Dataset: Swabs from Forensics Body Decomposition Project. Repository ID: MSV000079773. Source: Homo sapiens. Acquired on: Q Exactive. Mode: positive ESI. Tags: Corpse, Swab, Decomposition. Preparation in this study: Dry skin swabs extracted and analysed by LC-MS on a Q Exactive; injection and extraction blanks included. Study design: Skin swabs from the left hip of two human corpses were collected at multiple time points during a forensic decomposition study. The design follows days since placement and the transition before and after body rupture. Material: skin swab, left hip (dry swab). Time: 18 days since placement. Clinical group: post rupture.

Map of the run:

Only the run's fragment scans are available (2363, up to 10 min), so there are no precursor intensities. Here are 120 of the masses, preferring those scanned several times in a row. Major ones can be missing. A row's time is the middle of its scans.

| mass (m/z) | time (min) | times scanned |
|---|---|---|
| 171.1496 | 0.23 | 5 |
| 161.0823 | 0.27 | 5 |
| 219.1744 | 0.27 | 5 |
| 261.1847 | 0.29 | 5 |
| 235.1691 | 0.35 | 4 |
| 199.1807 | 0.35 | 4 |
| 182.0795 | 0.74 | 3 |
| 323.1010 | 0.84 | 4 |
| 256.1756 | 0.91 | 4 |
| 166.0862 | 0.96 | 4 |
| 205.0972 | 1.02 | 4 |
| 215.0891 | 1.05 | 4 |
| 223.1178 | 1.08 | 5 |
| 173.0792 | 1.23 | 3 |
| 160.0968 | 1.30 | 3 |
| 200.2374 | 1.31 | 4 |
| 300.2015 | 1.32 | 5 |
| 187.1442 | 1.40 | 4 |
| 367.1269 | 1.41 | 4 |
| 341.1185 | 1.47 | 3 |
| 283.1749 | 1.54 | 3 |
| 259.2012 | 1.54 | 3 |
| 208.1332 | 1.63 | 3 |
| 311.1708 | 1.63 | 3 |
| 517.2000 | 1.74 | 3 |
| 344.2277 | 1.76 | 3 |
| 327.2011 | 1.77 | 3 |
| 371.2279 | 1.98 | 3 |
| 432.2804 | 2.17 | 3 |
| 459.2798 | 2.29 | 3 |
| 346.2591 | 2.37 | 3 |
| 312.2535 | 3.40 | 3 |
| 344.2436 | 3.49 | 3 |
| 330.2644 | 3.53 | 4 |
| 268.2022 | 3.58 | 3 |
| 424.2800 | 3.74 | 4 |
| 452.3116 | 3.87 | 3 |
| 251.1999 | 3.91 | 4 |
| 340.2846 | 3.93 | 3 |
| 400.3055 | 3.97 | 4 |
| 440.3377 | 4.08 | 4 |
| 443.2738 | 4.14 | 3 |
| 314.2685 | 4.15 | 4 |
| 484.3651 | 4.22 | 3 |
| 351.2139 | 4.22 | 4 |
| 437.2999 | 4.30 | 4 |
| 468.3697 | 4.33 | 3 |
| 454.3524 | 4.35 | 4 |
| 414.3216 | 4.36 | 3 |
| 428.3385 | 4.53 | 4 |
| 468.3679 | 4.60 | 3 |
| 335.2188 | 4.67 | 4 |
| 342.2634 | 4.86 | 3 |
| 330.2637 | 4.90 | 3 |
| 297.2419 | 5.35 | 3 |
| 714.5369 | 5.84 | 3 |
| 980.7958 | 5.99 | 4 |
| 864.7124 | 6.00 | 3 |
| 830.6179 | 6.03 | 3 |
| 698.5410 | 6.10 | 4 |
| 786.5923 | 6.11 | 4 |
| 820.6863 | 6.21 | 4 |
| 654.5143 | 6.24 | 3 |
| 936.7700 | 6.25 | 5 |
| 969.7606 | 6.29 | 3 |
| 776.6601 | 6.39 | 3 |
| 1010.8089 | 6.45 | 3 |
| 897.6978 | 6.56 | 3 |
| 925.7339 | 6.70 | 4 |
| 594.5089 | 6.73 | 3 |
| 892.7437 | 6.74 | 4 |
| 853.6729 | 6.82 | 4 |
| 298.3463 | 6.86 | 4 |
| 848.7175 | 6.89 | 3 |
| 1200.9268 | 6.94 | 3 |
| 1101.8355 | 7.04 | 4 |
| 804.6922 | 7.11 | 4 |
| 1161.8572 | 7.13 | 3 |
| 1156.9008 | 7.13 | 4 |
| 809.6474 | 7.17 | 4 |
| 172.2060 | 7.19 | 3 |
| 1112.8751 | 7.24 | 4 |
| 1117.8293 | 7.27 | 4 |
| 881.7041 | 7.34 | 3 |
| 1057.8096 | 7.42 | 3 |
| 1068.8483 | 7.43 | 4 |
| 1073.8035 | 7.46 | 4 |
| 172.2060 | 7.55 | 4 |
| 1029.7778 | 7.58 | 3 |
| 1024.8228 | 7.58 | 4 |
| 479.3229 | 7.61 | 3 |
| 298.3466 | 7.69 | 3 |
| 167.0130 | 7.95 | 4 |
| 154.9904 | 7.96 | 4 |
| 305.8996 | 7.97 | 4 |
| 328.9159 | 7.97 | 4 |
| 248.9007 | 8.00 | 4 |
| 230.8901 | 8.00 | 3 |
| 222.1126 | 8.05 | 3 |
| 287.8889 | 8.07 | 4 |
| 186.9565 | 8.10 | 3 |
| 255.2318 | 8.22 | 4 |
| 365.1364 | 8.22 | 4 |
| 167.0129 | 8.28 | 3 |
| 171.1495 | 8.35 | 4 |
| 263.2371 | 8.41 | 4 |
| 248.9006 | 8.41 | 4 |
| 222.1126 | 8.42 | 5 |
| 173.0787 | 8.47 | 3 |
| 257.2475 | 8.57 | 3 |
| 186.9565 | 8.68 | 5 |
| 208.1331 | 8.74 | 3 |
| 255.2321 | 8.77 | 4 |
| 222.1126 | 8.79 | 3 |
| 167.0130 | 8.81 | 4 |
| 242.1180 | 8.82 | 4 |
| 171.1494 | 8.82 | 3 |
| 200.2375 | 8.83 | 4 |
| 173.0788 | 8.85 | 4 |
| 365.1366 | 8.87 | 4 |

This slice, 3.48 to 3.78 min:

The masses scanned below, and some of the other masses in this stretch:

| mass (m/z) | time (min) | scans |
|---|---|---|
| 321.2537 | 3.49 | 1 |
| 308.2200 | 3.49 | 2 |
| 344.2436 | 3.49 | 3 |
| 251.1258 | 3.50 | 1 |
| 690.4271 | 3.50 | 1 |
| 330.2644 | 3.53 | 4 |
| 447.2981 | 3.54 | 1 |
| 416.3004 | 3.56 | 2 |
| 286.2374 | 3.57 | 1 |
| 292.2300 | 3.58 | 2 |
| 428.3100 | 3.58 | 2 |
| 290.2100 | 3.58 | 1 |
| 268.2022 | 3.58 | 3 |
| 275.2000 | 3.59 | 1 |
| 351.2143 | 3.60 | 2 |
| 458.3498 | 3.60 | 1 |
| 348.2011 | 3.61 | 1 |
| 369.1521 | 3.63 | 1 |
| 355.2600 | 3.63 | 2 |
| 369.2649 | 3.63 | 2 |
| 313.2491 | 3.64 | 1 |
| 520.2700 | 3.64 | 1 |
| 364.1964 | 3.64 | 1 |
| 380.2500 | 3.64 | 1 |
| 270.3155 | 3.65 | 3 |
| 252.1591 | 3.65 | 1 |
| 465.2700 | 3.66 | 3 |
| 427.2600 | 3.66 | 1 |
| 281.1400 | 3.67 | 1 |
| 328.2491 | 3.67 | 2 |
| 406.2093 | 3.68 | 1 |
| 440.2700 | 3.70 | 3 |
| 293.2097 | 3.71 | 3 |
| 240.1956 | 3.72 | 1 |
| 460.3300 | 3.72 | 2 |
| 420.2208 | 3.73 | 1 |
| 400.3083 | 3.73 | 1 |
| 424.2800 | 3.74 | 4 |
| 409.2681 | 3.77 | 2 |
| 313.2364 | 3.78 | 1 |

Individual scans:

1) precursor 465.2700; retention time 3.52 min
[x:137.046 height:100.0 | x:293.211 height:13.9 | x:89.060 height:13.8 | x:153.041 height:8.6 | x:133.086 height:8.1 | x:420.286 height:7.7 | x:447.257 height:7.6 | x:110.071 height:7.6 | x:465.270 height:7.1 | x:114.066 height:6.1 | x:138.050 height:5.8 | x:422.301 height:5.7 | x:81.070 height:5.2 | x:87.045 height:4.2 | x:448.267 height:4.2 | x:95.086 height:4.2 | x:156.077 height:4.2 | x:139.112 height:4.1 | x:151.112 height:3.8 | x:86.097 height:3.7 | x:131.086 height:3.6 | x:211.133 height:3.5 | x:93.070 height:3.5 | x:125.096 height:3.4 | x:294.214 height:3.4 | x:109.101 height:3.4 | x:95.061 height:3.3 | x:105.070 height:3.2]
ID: By mass alone: 114.066 C4H8N3O+, 110.071 C5H8N3+, 89.060 C4H9O2+, 81.070 C6H9+. Formula candidates: C23H37N4O6+ 0.35.

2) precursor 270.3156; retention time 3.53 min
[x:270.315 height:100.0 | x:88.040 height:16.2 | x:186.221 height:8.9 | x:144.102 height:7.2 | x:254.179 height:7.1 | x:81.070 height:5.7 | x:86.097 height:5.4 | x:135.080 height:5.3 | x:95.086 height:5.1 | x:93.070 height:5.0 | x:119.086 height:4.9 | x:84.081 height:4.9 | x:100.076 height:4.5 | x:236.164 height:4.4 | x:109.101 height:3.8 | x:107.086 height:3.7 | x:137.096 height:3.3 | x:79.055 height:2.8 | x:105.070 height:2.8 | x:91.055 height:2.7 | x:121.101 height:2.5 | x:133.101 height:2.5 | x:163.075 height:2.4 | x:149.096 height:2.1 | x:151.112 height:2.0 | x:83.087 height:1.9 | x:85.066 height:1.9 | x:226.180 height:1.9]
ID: By mass alone: 86.097 C5H12N+.

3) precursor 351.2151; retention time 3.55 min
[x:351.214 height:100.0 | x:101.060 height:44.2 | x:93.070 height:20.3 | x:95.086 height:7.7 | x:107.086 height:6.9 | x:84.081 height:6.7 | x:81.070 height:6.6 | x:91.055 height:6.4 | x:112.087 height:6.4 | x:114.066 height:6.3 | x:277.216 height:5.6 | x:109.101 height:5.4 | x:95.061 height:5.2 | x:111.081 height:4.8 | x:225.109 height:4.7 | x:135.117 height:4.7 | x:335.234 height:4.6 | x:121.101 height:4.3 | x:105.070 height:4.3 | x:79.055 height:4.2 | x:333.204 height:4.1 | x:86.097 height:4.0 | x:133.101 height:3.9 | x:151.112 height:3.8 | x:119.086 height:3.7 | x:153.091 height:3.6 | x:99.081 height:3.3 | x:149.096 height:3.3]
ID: Precursor loses C2H2O3 to 277.216. By mass alone: 135.117 C10H15+, 121.101 C9H13+, 119.086 C9H11+, 114.066 C4H8N3O+, 111.081 C7H11O+, 109.101 C8H13+, 107.086 C8H11+, 105.070 C8H9+, 101.060 C5H9O2+, 99.081 C6H11O+, 95.086 C7H11+, 95.061 C5H7N2+, 93.070 C7H9+, 91.055 C7H7+, 86.097 C5H12N+, 84.081 C5H10N+, 81.070 C6H9+, 79.055 C6H7+. Formula candidates: C16H27N6O3+ 0.21.

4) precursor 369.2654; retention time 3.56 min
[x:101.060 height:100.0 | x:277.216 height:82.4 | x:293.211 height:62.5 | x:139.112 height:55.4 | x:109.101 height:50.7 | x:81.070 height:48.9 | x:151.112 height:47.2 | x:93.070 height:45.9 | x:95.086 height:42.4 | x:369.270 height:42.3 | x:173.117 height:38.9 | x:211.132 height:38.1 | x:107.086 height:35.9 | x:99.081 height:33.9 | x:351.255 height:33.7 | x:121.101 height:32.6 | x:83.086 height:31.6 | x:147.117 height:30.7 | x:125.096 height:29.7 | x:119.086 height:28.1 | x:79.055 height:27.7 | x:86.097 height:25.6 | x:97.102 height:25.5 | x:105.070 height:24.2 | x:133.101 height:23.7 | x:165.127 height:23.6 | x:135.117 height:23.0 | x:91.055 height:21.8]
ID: Precursor loses H2O to 351.255. By mass alone: 147.117 C11H15+, 135.117 C10H15+, 121.101 C9H13+, 119.086 C9H11+, 109.101 C8H13+, 107.086 C8H11+, 105.070 C8H9+, 101.060 C5H9O2+, 99.081 C6H11O+, 97.102 C7H13+, 95.086 C7H11+, 93.070 C7H9+, 91.055 C7H7+, 86.097 C5H12N+, 83.086 C6H11+, 81.070 C6H9+, 79.055 C6H7+.

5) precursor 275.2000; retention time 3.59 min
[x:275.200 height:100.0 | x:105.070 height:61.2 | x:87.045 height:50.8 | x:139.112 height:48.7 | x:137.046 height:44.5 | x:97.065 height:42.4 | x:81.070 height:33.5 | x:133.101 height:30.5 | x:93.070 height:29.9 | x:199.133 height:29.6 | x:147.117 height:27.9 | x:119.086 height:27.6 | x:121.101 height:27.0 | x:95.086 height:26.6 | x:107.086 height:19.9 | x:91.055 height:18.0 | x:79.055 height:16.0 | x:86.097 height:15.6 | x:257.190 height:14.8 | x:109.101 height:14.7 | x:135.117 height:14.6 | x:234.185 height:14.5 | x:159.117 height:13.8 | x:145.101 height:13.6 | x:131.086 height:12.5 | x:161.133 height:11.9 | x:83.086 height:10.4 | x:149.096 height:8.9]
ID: The ion is best explained as C18H27O2+.
Peak formulas, by exact mass:
- 79.055 C6H7+
- 81.070 C6H9+
- 83.086 C6H11+
- 87.045 C4H7O2+
- 91.055 C7H7+
- 93.070 C7H9+
- 95.086 C7H11+
- 97.065 C6H9O+
- 105.070 C8H9+
- 107.086 C8H11+
- 109.101 C8H13+
- 119.086 C9H11+
- 121.101 C9H13+
- 131.086 C10H11+
- 135.117 C10H15+
- 139.112 C9H15O+
- 145.101 C11H13+
- 147.117 C11H15+
- 149.096 C10H13O+
- 159.117 C12H15+
- 161.133 C12H17+
- 257.190 C18H25O+ (loss of H2O)
- 275.200 C18H27O2+ precursor

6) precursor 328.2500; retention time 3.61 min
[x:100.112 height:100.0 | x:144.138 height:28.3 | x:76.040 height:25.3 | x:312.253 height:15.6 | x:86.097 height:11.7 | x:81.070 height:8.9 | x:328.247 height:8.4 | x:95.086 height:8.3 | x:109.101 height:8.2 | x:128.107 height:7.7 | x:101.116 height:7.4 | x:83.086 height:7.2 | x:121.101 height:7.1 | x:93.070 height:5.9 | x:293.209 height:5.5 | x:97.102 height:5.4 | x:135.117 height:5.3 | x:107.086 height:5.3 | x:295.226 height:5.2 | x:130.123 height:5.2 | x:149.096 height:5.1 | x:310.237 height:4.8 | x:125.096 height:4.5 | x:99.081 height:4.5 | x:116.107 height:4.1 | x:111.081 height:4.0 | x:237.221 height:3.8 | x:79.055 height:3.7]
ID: Ion formula probably C18H34NO4+.
Peak formulas, by exact mass:
- 76.040 C2H6NO2+
- 81.070 C6H9+
- 83.086 C6H11+
- 86.097 C5H12N+
- 93.070 C7H9+
- 95.086 C7H11+
- 97.102 C7H13+
- 99.081 C6H11O+
- 100.112 C6H14N+
- 107.086 C8H11+
- 109.101 C8H13+
- 116.107 C6H14NO+
- 121.101 C9H13+
- 125.096 C8H13O+
- 128.107 C7H14NO+
- 130.123 C7H16NO+
- 135.117 C10H15+
- 144.138 C8H18NO+
- 149.096 C10H13O+
- 310.237 C18H32NO3+ (loss of H2O)
- 328.247 C18H34NO4+ precursor

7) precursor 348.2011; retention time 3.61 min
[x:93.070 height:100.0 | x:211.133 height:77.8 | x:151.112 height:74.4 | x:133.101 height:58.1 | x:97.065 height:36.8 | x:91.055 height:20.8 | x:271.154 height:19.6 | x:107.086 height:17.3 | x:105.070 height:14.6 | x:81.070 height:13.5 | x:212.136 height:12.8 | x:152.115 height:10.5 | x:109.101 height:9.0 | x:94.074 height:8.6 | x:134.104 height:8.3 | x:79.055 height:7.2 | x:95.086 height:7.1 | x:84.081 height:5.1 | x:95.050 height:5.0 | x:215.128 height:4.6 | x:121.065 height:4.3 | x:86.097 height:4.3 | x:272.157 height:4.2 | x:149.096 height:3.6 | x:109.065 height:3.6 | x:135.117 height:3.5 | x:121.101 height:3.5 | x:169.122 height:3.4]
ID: Ion C16H30NO7+, likely [M+NH4]+ of C16H26O7; structure open.
Peak formulas, by exact mass:
- 79.055 C6H7+
- 81.070 C6H9+
- 91.055 C7H7+
- 93.070 C7H9+
- 95.050 C6H7O+
- 95.086 C7H11+
- 97.065 C6H9O+
- 105.070 C8H9+
- 107.086 C8H11+
- 109.101 C8H13+
- 121.065 C8H9O+
- 151.112 C10H15O+
- 211.133 C12H19O3+
- 215.128 C11H19O4+
- 271.154 C14H23O5+ (loss of C2H7NO2)

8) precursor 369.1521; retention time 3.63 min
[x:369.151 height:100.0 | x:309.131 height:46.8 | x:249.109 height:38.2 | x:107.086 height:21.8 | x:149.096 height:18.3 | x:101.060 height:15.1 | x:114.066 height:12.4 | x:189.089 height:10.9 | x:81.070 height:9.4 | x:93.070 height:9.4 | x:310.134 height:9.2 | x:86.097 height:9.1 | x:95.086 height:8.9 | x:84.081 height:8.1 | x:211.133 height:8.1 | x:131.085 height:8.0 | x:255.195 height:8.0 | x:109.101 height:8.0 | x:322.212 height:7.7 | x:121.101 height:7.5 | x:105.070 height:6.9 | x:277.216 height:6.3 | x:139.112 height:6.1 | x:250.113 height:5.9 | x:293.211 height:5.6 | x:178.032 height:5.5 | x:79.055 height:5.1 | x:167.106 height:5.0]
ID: Precursor loses C6H12O6 to 189.089. By mass alone: 131.085 C10H11+, 121.101 C9H13+, 114.066 C4H8N3O+, 109.101 C8H13+, 107.086 C8H11+, 105.070 C8H9+, 101.060 C5H9O2+, 95.086 C7H11+, 93.070 C7H9+, 86.097 C5H12N+, 84.081 C5H10N+, 81.070 C6H9+, 79.055 C6H7+. Formula candidates: C14H21N6O6+ 0.09.

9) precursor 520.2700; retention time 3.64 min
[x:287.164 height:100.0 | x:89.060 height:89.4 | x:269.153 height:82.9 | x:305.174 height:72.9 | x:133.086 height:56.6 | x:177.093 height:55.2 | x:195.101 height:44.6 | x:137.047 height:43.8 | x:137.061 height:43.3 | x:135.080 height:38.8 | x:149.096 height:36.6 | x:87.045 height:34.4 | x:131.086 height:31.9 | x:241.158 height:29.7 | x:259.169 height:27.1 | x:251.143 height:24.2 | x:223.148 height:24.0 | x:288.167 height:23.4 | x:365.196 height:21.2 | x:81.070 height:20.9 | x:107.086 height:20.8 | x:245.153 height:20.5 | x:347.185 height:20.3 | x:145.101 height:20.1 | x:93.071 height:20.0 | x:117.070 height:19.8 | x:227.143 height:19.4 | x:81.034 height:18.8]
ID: By mass alone: 145.101 C11H13+, 131.086 C10H11+, 117.070 C9H9+, 107.086 C8H11+, 89.060 C4H9O2+, 87.045 C4H7O2+, 81.070 C6H9+, 81.034 C5H5O+.

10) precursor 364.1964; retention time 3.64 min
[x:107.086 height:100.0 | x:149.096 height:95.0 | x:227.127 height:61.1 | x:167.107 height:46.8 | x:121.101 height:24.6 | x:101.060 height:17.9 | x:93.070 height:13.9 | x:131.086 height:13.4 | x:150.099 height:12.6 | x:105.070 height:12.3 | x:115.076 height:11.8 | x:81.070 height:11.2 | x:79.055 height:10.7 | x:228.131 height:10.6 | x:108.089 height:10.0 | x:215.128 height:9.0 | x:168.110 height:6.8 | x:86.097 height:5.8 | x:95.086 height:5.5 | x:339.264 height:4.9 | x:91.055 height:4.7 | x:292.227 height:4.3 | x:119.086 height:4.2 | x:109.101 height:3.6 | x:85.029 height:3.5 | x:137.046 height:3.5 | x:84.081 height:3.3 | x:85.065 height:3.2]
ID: Ion C16H30NO8+, likely [M+NH4]+ of C16H26O8; structure open. Likely class: Carboxylic acids and derivatives.
Peak formulas, by exact mass:
- 79.055 C6H7+
- 81.070 C6H9+
- 91.055 C7H7+
- 93.070 C7H9+
- 95.086 C7H11+
- 101.060 C5H9O2+
- 105.070 C8H9+
- 107.086 C8H11+
- 115.076 C6H11O2+
- 119.086 C9H11+
- 121.101 C9H13+
- 131.086 C10H11+
- 149.096 C10H13O+
- 167.107 C10H15O2+
- 215.128 C11H19O4+
- 227.127 C12H19O4+

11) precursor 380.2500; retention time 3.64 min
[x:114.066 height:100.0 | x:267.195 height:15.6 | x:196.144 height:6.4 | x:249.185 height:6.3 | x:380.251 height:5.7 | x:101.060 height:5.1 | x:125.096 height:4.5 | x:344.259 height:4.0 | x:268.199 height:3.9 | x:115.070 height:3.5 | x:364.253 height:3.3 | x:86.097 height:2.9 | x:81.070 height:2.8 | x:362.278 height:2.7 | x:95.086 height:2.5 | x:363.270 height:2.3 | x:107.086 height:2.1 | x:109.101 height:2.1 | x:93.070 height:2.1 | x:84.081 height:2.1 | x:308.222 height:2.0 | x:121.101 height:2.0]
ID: By mass alone: 114.066 C4H8N3O+, 101.060 C5H9O2+.

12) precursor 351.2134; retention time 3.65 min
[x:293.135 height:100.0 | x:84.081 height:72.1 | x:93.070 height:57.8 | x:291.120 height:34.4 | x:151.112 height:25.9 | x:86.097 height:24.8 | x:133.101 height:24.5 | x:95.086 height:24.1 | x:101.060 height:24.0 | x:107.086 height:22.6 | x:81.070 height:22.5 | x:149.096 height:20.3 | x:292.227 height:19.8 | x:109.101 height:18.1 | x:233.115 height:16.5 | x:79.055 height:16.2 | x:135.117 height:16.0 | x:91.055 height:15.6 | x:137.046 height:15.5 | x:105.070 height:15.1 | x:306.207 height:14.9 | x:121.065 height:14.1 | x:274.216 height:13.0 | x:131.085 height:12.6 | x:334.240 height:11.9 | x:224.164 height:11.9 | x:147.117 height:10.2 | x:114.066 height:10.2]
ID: By mass alone: 147.117 C11H15+, 135.117 C10H15+, 131.085 C10H11+, 121.065 C8H9O+, 114.066 C4H8N3O+, 109.101 C8H13+, 107.086 C8H11+, 105.070 C8H9+, 101.060 C5H9O2+, 95.086 C7H11+, 93.070 C7H9+, 91.055 C7H7+, 86.097 C5H12N+, 84.081 C5H10N+, 81.070 C6H9+, 79.055 C6H7+. Formula candidates: C16H27N6O3+ 0.11.

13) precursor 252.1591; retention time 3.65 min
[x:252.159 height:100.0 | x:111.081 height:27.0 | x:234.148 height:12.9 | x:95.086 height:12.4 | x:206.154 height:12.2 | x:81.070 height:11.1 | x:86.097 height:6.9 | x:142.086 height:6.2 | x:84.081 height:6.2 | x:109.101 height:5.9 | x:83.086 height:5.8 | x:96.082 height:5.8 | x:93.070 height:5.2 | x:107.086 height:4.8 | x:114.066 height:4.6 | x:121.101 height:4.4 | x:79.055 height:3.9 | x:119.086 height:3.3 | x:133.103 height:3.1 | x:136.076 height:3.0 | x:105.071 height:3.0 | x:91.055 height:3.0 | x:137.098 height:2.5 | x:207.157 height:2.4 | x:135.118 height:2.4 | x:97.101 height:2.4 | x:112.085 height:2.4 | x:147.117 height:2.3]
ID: Ion C14H22NO3+, likely [M+H]+ of C14H21NO3; structure open.
Peak formulas, by exact mass:
- 79.055 C6H7+
- 81.070 C6H9+
- 83.086 C6H11+
- 84.081 C5H10N+
- 86.097 C5H12N+
- 91.055 C7H7+
- 93.070 C7H9+
- 95.086 C7H11+
- 97.101 C7H13+
- 107.086 C8H11+
- 109.101 C8H13+
- 111.081 C7H11O+
- 119.086 C9H11+
- 121.101 C9H13+
- 136.076 C8H10NO+
- 142.086 C7H12NO2+
- 147.117 C11H15+
- 206.154 C13H20NO+ (loss of CH2O2)
- 234.148 C14H20NO2+ (loss of H2O)
- 252.159 C14H22NO3+ precursor

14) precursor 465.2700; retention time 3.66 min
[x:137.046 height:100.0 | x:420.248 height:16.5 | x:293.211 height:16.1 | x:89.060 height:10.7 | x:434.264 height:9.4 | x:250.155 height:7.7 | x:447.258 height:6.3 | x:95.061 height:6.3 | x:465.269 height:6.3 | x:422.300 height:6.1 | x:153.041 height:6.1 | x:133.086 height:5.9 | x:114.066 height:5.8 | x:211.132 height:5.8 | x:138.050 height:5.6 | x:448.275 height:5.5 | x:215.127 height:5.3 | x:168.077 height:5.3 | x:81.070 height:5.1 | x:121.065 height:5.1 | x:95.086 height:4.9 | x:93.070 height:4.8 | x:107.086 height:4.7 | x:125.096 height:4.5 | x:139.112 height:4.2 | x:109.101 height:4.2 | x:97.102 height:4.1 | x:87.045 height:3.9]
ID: By mass alone: 168.077 C7H10N3O2+, 114.066 C4H8N3O+, 95.061 C5H7N2+, 89.060 C4H9O2+, 81.070 C6H9+. Formula candidates: C23H37N4O6+ 0.44.

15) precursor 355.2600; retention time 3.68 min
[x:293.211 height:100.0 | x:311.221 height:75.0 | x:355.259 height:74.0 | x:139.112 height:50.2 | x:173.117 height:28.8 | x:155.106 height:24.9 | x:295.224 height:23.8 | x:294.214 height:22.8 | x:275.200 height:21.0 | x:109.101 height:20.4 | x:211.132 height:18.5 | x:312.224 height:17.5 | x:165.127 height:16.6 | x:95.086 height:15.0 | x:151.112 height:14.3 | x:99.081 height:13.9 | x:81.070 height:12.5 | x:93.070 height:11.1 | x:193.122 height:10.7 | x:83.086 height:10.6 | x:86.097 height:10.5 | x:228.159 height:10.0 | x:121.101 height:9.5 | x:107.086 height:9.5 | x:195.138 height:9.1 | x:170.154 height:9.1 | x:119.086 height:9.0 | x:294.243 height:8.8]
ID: By mass alone: 121.101 C9H13+, 119.086 C9H11+, 109.101 C8H13+, 107.086 C8H11+, 99.081 C6H11O+, 95.086 C7H11+, 93.070 C7H9+, 86.097 C5H12N+, 83.086 C6H11+, 81.070 C6H9+. Formula candidates: C19H35N2O4+ 0.10.

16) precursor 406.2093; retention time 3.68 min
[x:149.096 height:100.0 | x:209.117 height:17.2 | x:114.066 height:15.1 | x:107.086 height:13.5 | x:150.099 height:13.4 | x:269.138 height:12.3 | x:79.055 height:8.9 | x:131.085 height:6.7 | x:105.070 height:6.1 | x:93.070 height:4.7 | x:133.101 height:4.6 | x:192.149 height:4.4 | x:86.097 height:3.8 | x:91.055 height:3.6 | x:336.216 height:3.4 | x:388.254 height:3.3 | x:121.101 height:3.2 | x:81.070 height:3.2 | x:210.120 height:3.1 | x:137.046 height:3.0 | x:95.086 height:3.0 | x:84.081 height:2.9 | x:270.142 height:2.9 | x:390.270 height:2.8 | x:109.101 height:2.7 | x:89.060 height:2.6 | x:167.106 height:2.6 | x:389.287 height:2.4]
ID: Ion C18H32NO9+, likely [M+NH4]+ of C18H28O9; structure open.
Peak formulas, by exact mass:
- 79.055 C6H7+
- 93.070 C7H9+
- 105.070 C8H9+
- 107.086 C8H11+
- 131.085 C10H11+
- 149.096 C10H13O+
- 209.117 C12H17O3+
- 269.138 C14H21O5+
Candidates for C18H28O9 [M+NH4]+, with the chance of each:
- CC(=O)OCC(OC(C)=O)C1(C)CCC(C(C)(COC(C)=O)OC(C)=O)O1 0.11
- not listed 0.89

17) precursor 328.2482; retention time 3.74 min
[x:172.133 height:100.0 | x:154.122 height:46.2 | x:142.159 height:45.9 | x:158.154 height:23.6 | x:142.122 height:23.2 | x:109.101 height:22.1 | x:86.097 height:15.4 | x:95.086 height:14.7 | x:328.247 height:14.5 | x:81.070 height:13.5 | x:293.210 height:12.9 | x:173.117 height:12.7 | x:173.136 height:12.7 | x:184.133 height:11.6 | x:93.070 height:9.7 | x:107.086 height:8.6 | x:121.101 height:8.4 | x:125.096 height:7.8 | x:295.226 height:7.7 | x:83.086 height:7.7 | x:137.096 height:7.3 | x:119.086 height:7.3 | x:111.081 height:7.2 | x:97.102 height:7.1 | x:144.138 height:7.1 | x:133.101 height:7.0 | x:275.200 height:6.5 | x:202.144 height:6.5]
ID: Composition C18H34NO4+; not identified further.
Peak formulas, by exact mass:
- 81.070 C6H9+
- 83.086 C6H11+
- 86.097 C5H12N+
- 93.070 C7H9+
- 95.086 C7H11+
- 97.102 C7H13+
- 107.086 C8H11+
- 109.101 C8H13+
- 111.081 C7H11O+
- 119.086 C9H11+
- 121.101 C9H13+
- 125.096 C8H13O+
- 137.096 C9H13O+
- 142.122 C8H16NO+
- 142.159 C9H20N+
- 144.138 C8H18NO+
- 154.122 C9H16NO+
- 158.154 C9H20NO+
- 172.133 C9H18NO2+
- 173.117 C9H17O3+
- 184.133 C10H18NO2+
- 202.144 C10H20NO3+
- 275.200 C18H27O2+ (loss of 2 H2O + NH3)
- 328.247 C18H34NO4+ precursor

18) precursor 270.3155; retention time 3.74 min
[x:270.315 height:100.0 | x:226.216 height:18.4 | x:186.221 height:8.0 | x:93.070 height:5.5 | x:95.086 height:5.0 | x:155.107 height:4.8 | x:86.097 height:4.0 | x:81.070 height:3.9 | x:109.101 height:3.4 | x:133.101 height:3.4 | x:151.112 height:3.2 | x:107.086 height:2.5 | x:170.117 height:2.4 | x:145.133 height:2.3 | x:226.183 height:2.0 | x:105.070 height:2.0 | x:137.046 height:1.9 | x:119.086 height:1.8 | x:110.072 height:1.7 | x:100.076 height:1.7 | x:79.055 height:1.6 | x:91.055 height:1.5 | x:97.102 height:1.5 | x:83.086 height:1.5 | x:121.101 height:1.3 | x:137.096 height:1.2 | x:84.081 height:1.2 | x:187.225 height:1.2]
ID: Ion formula probably C18H40N+.

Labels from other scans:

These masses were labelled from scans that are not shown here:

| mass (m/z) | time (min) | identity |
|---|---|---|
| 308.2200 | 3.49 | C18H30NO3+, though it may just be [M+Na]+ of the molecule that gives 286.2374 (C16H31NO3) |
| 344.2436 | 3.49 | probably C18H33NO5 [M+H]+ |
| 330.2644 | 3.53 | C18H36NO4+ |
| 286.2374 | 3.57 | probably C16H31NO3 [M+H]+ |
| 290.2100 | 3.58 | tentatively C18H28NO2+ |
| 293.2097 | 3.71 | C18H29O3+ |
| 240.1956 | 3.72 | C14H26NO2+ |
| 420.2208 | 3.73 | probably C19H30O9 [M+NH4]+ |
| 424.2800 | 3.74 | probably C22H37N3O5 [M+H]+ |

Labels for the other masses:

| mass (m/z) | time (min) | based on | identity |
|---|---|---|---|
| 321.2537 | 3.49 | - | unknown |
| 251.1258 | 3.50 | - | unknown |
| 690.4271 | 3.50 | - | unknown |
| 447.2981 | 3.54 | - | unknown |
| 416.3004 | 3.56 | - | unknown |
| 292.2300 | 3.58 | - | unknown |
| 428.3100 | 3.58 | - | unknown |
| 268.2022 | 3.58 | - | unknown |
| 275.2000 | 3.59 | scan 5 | C18H27O2+ |
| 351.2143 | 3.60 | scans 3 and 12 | unknown |
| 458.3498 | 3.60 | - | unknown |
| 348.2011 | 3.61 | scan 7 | probably C16H26O7 [M+NH4]+ |
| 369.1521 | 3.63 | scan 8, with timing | probably [M+Na]+ of the molecule that gives 364.1964 (C16H26O8) |
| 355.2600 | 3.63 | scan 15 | unknown |
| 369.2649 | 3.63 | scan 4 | unknown |
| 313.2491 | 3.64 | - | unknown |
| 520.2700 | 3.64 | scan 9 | unknown |
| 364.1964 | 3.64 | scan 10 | probably C16H26O8 [M+NH4]+ |
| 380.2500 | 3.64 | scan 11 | unknown |
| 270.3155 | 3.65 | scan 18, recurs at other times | tentatively C18H40N+ (perhaps background, or a peak's tail) |
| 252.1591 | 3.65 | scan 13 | probably C14H21NO3 [M+H]+ |
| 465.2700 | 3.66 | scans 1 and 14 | unknown |
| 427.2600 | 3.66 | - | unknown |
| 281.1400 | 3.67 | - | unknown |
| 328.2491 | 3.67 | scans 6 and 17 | tentatively C18H34NO4+ |
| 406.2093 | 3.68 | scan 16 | probably C18H28O9 [M+NH4]+ |
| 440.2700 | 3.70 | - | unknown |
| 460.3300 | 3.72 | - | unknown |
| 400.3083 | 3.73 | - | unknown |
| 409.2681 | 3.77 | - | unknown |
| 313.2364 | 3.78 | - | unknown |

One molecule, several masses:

- At 3.64 min, 2 masses probably come from one molecule, C16H26O8: 364.1964 [M+NH4]+ and 369.1521 [M+Na]+.